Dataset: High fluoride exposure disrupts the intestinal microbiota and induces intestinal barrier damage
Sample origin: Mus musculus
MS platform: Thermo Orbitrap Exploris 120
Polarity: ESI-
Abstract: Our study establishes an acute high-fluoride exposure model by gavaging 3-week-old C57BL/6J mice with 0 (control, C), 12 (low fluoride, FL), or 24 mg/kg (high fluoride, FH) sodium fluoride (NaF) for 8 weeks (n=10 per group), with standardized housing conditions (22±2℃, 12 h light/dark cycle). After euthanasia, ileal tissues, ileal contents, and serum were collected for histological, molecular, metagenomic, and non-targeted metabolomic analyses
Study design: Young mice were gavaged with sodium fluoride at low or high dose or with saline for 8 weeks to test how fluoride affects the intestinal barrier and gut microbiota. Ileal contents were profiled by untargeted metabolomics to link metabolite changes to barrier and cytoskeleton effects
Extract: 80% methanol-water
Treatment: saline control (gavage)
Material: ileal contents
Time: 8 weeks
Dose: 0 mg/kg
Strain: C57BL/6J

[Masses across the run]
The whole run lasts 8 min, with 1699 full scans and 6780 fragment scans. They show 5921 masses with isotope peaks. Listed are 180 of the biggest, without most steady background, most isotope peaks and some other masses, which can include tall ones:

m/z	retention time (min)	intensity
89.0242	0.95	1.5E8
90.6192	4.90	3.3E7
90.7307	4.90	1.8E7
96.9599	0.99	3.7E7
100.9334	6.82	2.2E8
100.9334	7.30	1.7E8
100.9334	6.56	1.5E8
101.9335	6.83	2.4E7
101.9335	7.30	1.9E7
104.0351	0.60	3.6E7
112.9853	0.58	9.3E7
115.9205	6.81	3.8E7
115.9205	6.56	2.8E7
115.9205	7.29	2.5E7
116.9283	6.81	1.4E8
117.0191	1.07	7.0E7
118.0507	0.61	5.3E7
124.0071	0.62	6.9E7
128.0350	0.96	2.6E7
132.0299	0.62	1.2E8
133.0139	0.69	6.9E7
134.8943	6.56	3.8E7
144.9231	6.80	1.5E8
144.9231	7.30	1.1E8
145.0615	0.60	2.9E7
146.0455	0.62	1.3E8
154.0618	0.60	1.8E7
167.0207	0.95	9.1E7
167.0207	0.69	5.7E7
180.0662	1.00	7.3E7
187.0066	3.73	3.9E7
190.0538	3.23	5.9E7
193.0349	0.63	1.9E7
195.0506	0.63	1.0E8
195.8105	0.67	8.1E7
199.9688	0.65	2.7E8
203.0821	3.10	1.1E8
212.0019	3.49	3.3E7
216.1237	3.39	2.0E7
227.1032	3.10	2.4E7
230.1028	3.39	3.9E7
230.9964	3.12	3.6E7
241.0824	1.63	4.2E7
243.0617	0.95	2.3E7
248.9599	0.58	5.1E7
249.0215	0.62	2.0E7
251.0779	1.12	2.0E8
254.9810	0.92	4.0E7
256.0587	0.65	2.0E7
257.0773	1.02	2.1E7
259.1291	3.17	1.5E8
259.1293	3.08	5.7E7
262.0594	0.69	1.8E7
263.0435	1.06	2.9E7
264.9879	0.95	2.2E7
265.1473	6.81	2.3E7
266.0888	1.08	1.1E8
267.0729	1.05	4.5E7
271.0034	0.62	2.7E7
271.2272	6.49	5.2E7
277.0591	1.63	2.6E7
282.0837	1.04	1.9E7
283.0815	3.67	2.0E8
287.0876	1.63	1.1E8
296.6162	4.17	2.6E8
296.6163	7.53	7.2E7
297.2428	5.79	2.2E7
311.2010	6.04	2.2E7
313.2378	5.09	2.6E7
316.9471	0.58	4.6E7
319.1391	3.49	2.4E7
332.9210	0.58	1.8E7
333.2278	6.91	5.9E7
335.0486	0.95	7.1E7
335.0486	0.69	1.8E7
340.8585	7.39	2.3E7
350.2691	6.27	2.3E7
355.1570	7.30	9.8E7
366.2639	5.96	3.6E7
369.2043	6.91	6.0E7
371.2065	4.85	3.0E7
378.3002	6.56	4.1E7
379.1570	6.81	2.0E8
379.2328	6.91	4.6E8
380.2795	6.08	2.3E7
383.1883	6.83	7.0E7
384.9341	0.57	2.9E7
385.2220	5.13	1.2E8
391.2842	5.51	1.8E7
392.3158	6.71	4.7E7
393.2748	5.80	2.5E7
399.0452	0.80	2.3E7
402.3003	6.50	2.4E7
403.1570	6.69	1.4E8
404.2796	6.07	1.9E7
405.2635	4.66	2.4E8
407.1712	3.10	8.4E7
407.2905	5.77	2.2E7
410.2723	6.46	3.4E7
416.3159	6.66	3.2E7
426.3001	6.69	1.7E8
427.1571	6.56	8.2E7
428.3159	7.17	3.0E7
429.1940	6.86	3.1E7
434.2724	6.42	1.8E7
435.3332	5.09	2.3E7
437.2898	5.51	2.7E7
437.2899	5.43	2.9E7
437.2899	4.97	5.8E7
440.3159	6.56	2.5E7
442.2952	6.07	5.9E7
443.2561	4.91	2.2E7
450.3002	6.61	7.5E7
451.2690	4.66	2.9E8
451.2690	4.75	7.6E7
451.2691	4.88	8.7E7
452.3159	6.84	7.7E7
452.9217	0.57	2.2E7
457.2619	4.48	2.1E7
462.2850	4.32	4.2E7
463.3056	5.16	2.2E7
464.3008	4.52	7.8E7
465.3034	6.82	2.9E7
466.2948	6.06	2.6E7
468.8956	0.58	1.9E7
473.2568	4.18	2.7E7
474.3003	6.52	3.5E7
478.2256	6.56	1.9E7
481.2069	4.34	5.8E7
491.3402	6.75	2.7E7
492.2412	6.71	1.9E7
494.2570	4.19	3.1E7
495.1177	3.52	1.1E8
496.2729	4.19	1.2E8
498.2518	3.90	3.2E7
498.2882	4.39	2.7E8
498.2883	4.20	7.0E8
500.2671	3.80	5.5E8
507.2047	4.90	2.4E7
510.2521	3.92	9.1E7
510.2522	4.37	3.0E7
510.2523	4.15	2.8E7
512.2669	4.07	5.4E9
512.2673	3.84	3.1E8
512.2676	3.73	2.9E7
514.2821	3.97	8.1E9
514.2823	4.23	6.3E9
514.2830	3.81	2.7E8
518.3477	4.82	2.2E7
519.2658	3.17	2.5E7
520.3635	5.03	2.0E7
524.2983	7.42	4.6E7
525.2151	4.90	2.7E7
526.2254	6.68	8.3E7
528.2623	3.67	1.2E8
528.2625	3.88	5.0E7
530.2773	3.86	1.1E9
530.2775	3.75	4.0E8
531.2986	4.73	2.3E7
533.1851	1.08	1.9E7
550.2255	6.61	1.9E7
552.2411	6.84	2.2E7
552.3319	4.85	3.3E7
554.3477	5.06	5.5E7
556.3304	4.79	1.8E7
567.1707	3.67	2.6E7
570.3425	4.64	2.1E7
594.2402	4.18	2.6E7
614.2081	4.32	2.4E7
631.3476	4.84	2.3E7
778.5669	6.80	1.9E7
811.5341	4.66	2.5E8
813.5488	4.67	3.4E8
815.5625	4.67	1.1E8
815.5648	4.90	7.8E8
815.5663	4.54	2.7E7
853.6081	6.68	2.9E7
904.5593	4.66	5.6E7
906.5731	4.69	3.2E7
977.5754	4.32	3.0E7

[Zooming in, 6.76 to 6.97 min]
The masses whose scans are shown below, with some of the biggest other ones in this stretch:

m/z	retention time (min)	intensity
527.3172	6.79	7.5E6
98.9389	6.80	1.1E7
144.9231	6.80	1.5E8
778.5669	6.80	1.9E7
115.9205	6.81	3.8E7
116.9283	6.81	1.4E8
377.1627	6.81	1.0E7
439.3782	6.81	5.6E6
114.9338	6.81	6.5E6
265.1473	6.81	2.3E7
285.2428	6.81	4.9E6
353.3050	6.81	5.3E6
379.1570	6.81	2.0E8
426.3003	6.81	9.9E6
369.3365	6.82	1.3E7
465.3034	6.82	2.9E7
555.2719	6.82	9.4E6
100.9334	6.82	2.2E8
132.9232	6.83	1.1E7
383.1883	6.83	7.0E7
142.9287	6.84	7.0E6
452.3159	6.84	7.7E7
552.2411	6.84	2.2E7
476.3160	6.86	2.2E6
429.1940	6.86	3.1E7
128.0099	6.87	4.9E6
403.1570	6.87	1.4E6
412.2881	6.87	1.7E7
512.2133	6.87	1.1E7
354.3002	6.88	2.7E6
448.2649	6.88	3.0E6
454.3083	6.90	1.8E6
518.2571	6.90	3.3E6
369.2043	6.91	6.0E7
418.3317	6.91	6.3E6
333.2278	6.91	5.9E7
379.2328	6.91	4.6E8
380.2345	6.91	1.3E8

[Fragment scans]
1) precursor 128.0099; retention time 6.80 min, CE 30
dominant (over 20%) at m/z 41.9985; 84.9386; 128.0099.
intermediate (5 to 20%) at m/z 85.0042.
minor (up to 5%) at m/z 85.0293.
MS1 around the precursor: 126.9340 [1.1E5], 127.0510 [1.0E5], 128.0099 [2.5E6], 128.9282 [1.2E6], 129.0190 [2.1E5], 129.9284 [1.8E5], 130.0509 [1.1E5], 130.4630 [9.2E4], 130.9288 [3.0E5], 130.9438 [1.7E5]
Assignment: Ion formula C3H2N3O3-; adduct and structure open.

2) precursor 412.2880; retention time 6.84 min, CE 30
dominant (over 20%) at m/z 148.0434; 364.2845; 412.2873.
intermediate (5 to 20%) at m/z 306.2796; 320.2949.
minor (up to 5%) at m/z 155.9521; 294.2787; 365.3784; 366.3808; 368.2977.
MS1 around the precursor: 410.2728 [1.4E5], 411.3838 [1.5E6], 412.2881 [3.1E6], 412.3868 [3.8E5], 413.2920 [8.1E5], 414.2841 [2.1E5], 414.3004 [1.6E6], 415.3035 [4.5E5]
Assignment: Ion formula C23H42NO3S-; adduct and structure open. Class: Carboxylic acids and derivatives.
Assigned peaks:
148.0434: C5H10NO2S-
306.2796: C20H36NO-
320.2949: C21H38NO- (loss of C2H4O2S)
364.2845: C22H38NO3- (loss of CH4S)
368.2977: C22H42NOS- (loss of CO2)
412.2873: C23H42NO3S- precursor

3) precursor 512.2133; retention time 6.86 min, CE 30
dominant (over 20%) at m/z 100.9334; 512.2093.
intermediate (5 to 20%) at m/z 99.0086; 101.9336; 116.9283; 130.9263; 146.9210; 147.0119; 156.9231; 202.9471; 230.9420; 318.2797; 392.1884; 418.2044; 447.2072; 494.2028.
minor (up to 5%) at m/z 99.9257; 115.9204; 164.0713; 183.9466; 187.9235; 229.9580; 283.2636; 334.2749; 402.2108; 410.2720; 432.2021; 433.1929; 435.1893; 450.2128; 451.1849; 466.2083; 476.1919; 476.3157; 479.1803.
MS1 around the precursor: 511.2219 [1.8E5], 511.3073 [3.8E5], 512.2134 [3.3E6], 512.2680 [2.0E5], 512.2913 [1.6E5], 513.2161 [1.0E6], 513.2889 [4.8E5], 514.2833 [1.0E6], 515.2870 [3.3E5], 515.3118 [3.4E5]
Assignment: Precursor loses H2O to 494.2028. No confident formula. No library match.

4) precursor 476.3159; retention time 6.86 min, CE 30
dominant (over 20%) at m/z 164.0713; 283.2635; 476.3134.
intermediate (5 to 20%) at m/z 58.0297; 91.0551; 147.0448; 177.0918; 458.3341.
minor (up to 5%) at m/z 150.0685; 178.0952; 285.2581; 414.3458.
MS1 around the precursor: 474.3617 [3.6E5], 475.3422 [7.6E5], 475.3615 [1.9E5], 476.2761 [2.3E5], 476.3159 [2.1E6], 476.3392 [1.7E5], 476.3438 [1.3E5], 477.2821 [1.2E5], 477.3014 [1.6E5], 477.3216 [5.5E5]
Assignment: C31H42NO3-; most likely C31H43NO3 as [M-H]-. No structure assigned. Class: Carboxylic acids and derivatives.
Assigned peaks:
58.0297: C2H4NO-
91.0551: C7H7-
147.0448: C9H7O2-
164.0713: C9H10NO2-
177.0918: C11H13O2-
283.2635: C18H35O2-
476.3134: C31H42NO3- precursor

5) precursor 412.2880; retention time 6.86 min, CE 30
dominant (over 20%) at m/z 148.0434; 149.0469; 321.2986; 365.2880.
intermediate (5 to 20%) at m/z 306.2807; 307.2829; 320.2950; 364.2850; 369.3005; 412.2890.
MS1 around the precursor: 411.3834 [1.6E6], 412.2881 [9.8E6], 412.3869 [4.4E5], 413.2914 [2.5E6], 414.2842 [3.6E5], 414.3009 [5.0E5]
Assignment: Tentatively the lipid FA 18:1 amide of methionine (C23H43NO3S, [M-H]-).
Assigned peaks:
148.0434: C5H10NO2S-
320.2950: C21H38NO- (loss of C2H4O2S)
364.2850: C22H38NO3- (loss of CH4S)
412.2890: C23H42NO3S- precursor

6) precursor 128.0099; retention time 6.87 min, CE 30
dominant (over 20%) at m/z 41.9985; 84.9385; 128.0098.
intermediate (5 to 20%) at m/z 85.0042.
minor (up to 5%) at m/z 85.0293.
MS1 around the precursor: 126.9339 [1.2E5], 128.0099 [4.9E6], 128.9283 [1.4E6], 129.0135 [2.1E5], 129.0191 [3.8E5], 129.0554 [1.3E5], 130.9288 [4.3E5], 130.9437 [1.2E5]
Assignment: Ion formula C3H2N3O3-; adduct and structure open.
Assigned peaks:
41.9985: CNO- (loss of C2H2N2O2)
85.0042: C2HN2O2- (loss of HNCO)
128.0098: C3H2N3O3- precursor

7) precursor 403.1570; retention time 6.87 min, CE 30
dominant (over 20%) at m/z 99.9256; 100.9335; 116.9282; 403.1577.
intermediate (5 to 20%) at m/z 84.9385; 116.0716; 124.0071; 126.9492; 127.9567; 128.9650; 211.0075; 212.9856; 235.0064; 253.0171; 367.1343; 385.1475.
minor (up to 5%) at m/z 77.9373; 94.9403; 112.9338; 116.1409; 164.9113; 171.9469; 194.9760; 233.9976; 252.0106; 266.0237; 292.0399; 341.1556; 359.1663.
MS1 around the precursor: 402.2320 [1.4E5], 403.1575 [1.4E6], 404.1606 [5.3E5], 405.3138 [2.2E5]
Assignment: Likely iron adduct ion: FeC18H34NO3Cl-.

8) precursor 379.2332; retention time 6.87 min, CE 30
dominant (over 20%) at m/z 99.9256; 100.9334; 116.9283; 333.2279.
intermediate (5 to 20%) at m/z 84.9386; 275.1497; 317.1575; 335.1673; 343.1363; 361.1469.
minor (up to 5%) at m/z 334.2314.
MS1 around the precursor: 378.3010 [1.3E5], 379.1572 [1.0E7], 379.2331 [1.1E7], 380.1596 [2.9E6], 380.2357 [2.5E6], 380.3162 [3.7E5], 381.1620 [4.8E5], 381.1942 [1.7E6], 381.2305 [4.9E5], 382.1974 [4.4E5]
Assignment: Ion formula probably C18H35O8-. This ion alone may not settle the call.

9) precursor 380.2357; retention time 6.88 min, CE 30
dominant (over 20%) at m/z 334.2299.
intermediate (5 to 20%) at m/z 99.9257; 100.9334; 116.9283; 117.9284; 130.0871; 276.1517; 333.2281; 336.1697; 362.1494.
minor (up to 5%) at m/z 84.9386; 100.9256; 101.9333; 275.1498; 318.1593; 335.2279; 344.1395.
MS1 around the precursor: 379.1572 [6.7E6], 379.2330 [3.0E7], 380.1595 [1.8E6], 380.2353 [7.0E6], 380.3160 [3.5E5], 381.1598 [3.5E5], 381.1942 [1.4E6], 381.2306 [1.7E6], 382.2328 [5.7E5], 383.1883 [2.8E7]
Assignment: Precursor loses CH2O2 to 334.2299. No confident formula. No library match.

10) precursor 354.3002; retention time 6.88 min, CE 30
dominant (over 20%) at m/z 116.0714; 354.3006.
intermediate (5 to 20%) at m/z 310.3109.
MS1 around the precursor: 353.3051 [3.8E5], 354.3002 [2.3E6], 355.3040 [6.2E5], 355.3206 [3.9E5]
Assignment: [M-H]- of C21H41NO3; a weak lead is N-Palmitoyl valine, CCCCCCCCCCCCCCCC(=O)NC(C(=O)O)C(C)C or something close to it. Class: Carboxylic acids and derivatives.
Assigned peaks:
116.0714: C5H10NO2-
310.3109: C20H40NO- (loss of CO2)
354.3006: C21H40NO3- precursor

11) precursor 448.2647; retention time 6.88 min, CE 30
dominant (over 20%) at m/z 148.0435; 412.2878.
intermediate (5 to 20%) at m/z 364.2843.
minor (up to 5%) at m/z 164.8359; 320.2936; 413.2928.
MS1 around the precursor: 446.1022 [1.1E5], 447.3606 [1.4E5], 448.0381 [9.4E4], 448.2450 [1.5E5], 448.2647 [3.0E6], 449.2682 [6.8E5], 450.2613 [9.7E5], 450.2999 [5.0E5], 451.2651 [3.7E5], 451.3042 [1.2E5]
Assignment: Elutes with scan 5, and together they fit one molecule, C23H43NO3S, as [M-H]- there and [M+Cl]- here. Tentatively the lipid FA 18:1 amide of methionine (C23H43NO3S, [M+Cl]-).
Assigned peaks:
148.0435: C5H10NO2S-
364.2843: C22H38NO3-
412.2878: C23H42NO3S- (loss of HCl)

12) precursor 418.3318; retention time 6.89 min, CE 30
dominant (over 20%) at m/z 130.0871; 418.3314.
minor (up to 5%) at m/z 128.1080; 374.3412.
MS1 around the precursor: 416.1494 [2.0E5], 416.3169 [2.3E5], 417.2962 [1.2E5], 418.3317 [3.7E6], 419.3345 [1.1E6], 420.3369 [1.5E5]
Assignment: C26H44NO3-; most likely C26H45NO3 as [M-H]-. No structure assigned.
Assigned peaks:
130.0871: C6H12NO2-
418.3314: C26H44NO3- precursor

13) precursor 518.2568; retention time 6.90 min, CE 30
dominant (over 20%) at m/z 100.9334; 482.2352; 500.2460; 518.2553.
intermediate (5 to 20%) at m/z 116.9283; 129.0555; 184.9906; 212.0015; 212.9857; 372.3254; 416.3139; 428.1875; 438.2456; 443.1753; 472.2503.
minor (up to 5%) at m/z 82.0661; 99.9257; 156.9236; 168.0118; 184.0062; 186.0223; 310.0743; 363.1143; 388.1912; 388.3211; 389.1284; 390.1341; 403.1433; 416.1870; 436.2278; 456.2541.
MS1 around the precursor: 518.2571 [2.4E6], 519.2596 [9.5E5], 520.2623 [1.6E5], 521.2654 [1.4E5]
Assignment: Precursor loses H2O to 500.2460, 2 H2O to 482.2352. No confident formula. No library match.

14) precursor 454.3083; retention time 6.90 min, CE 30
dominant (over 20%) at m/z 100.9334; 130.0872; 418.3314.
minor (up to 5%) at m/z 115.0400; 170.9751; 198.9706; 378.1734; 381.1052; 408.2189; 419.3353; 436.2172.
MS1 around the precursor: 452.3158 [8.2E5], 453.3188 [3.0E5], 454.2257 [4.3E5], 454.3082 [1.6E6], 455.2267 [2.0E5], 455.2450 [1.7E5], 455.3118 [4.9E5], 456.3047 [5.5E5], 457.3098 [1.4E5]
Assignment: Appears at about the same time as scan 12, and together they fit one molecule, C26H45NO3, as [M-H]- there and [M+Cl]- here. The ion is then C26H45ClNO3-.
Structure candidates for C26H45NO3 [M+Cl]-, most likely first:
12-hydroxy-N-[2-(4-hydroxyphenyl)ethyl]octadecanamide, CCCCCCC(O)CCCCCCCCCCC(=O)NCCc1ccc(O)cc1, p=0.16
C18 0 N-Acyl Dopamine, CCCCCCCCCCCCCCCCCC(=O)NCCc1ccc(O)c(O)c1, p=0.05
something else, p=0.79
Assigned peaks:
130.0872: C6H12NO2-
418.3314: C26H44NO3- (loss of HCl)

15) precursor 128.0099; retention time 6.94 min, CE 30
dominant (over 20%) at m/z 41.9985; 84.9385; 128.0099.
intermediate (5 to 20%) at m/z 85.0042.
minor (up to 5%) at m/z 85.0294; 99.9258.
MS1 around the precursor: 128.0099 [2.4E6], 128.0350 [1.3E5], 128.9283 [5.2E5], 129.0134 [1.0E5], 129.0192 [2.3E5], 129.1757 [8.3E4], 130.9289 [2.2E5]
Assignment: Ion formula C3H2N3O3-; adduct and structure open.
Assigned peaks:
41.9985: CNO- (loss of C2H2N2O2)
85.0042: C2HN2O2- (loss of HNCO)
128.0099: C3H2N3O3- precursor

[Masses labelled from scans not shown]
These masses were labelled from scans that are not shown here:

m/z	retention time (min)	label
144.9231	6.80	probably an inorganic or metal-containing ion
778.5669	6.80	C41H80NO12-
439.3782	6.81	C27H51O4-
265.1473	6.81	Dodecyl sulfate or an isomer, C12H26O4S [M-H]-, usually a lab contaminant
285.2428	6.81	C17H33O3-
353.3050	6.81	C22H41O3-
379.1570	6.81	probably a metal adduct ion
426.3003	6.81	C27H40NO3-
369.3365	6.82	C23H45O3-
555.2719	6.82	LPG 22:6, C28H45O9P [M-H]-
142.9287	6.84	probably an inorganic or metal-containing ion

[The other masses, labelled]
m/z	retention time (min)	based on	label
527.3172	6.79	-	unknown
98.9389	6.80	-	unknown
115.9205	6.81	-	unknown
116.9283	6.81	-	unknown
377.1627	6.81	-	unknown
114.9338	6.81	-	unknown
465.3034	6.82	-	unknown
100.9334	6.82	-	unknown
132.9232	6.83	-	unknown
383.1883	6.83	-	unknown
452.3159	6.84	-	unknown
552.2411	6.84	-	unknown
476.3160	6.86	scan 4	probably C31H43NO3 [M-H]-
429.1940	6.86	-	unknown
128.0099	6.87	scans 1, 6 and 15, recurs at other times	probably C3H2N3O3- (perhaps background, or a peak's tail)
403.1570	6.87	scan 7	probably an iron adduct ion
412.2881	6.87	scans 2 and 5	tentatively FA 18:1 amide of methionine, C23H43NO3S [M-H]-
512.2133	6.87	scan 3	unknown
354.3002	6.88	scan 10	tentatively N-Palmitoyl valine or an isomer, C21H41NO3 [M-H]-
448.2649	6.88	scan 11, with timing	probably [M+Cl]- of the molecule that gives 412.2881 (tentatively FA 18:1 amide of methionine)
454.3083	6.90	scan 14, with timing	probably [M+Cl]- of the molecule that gives 418.3317 (C26H45NO3)
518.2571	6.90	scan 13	unknown
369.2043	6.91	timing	probably [M+Cl]- of the molecule that gives 379.2328 (tentatively C17H34O6)
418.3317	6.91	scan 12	probably C26H45NO3 [M-H]-
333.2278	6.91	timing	probably [M-H]- of the molecule that gives 379.2328 (tentatively C17H34O6)
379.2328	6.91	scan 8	tentatively C18H35O8-, which with 333.2278 and 369.2043 fits [M+HCOO]- of C17H34O6
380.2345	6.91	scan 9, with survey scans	probably an isotope peak of 379.2328

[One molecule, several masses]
- At 6.87 min, 2 masses probably come from one molecule, tentatively FA 18:1 amide of methionine (C23H43NO3S): 412.2881 [M-H]- and 448.2649 [M+Cl]-.
- At 6.91 min, 2 masses probably come from one molecule, C26H45NO3: 418.3317 [M-H]- and 454.3083 [M+Cl]-.
- At 6.91 min, 3 masses probably come from one molecule, C17H34O6: 379.2328 [M+HCOO]-, 333.2278 [M-H]- and 369.2043 [M+Cl]-.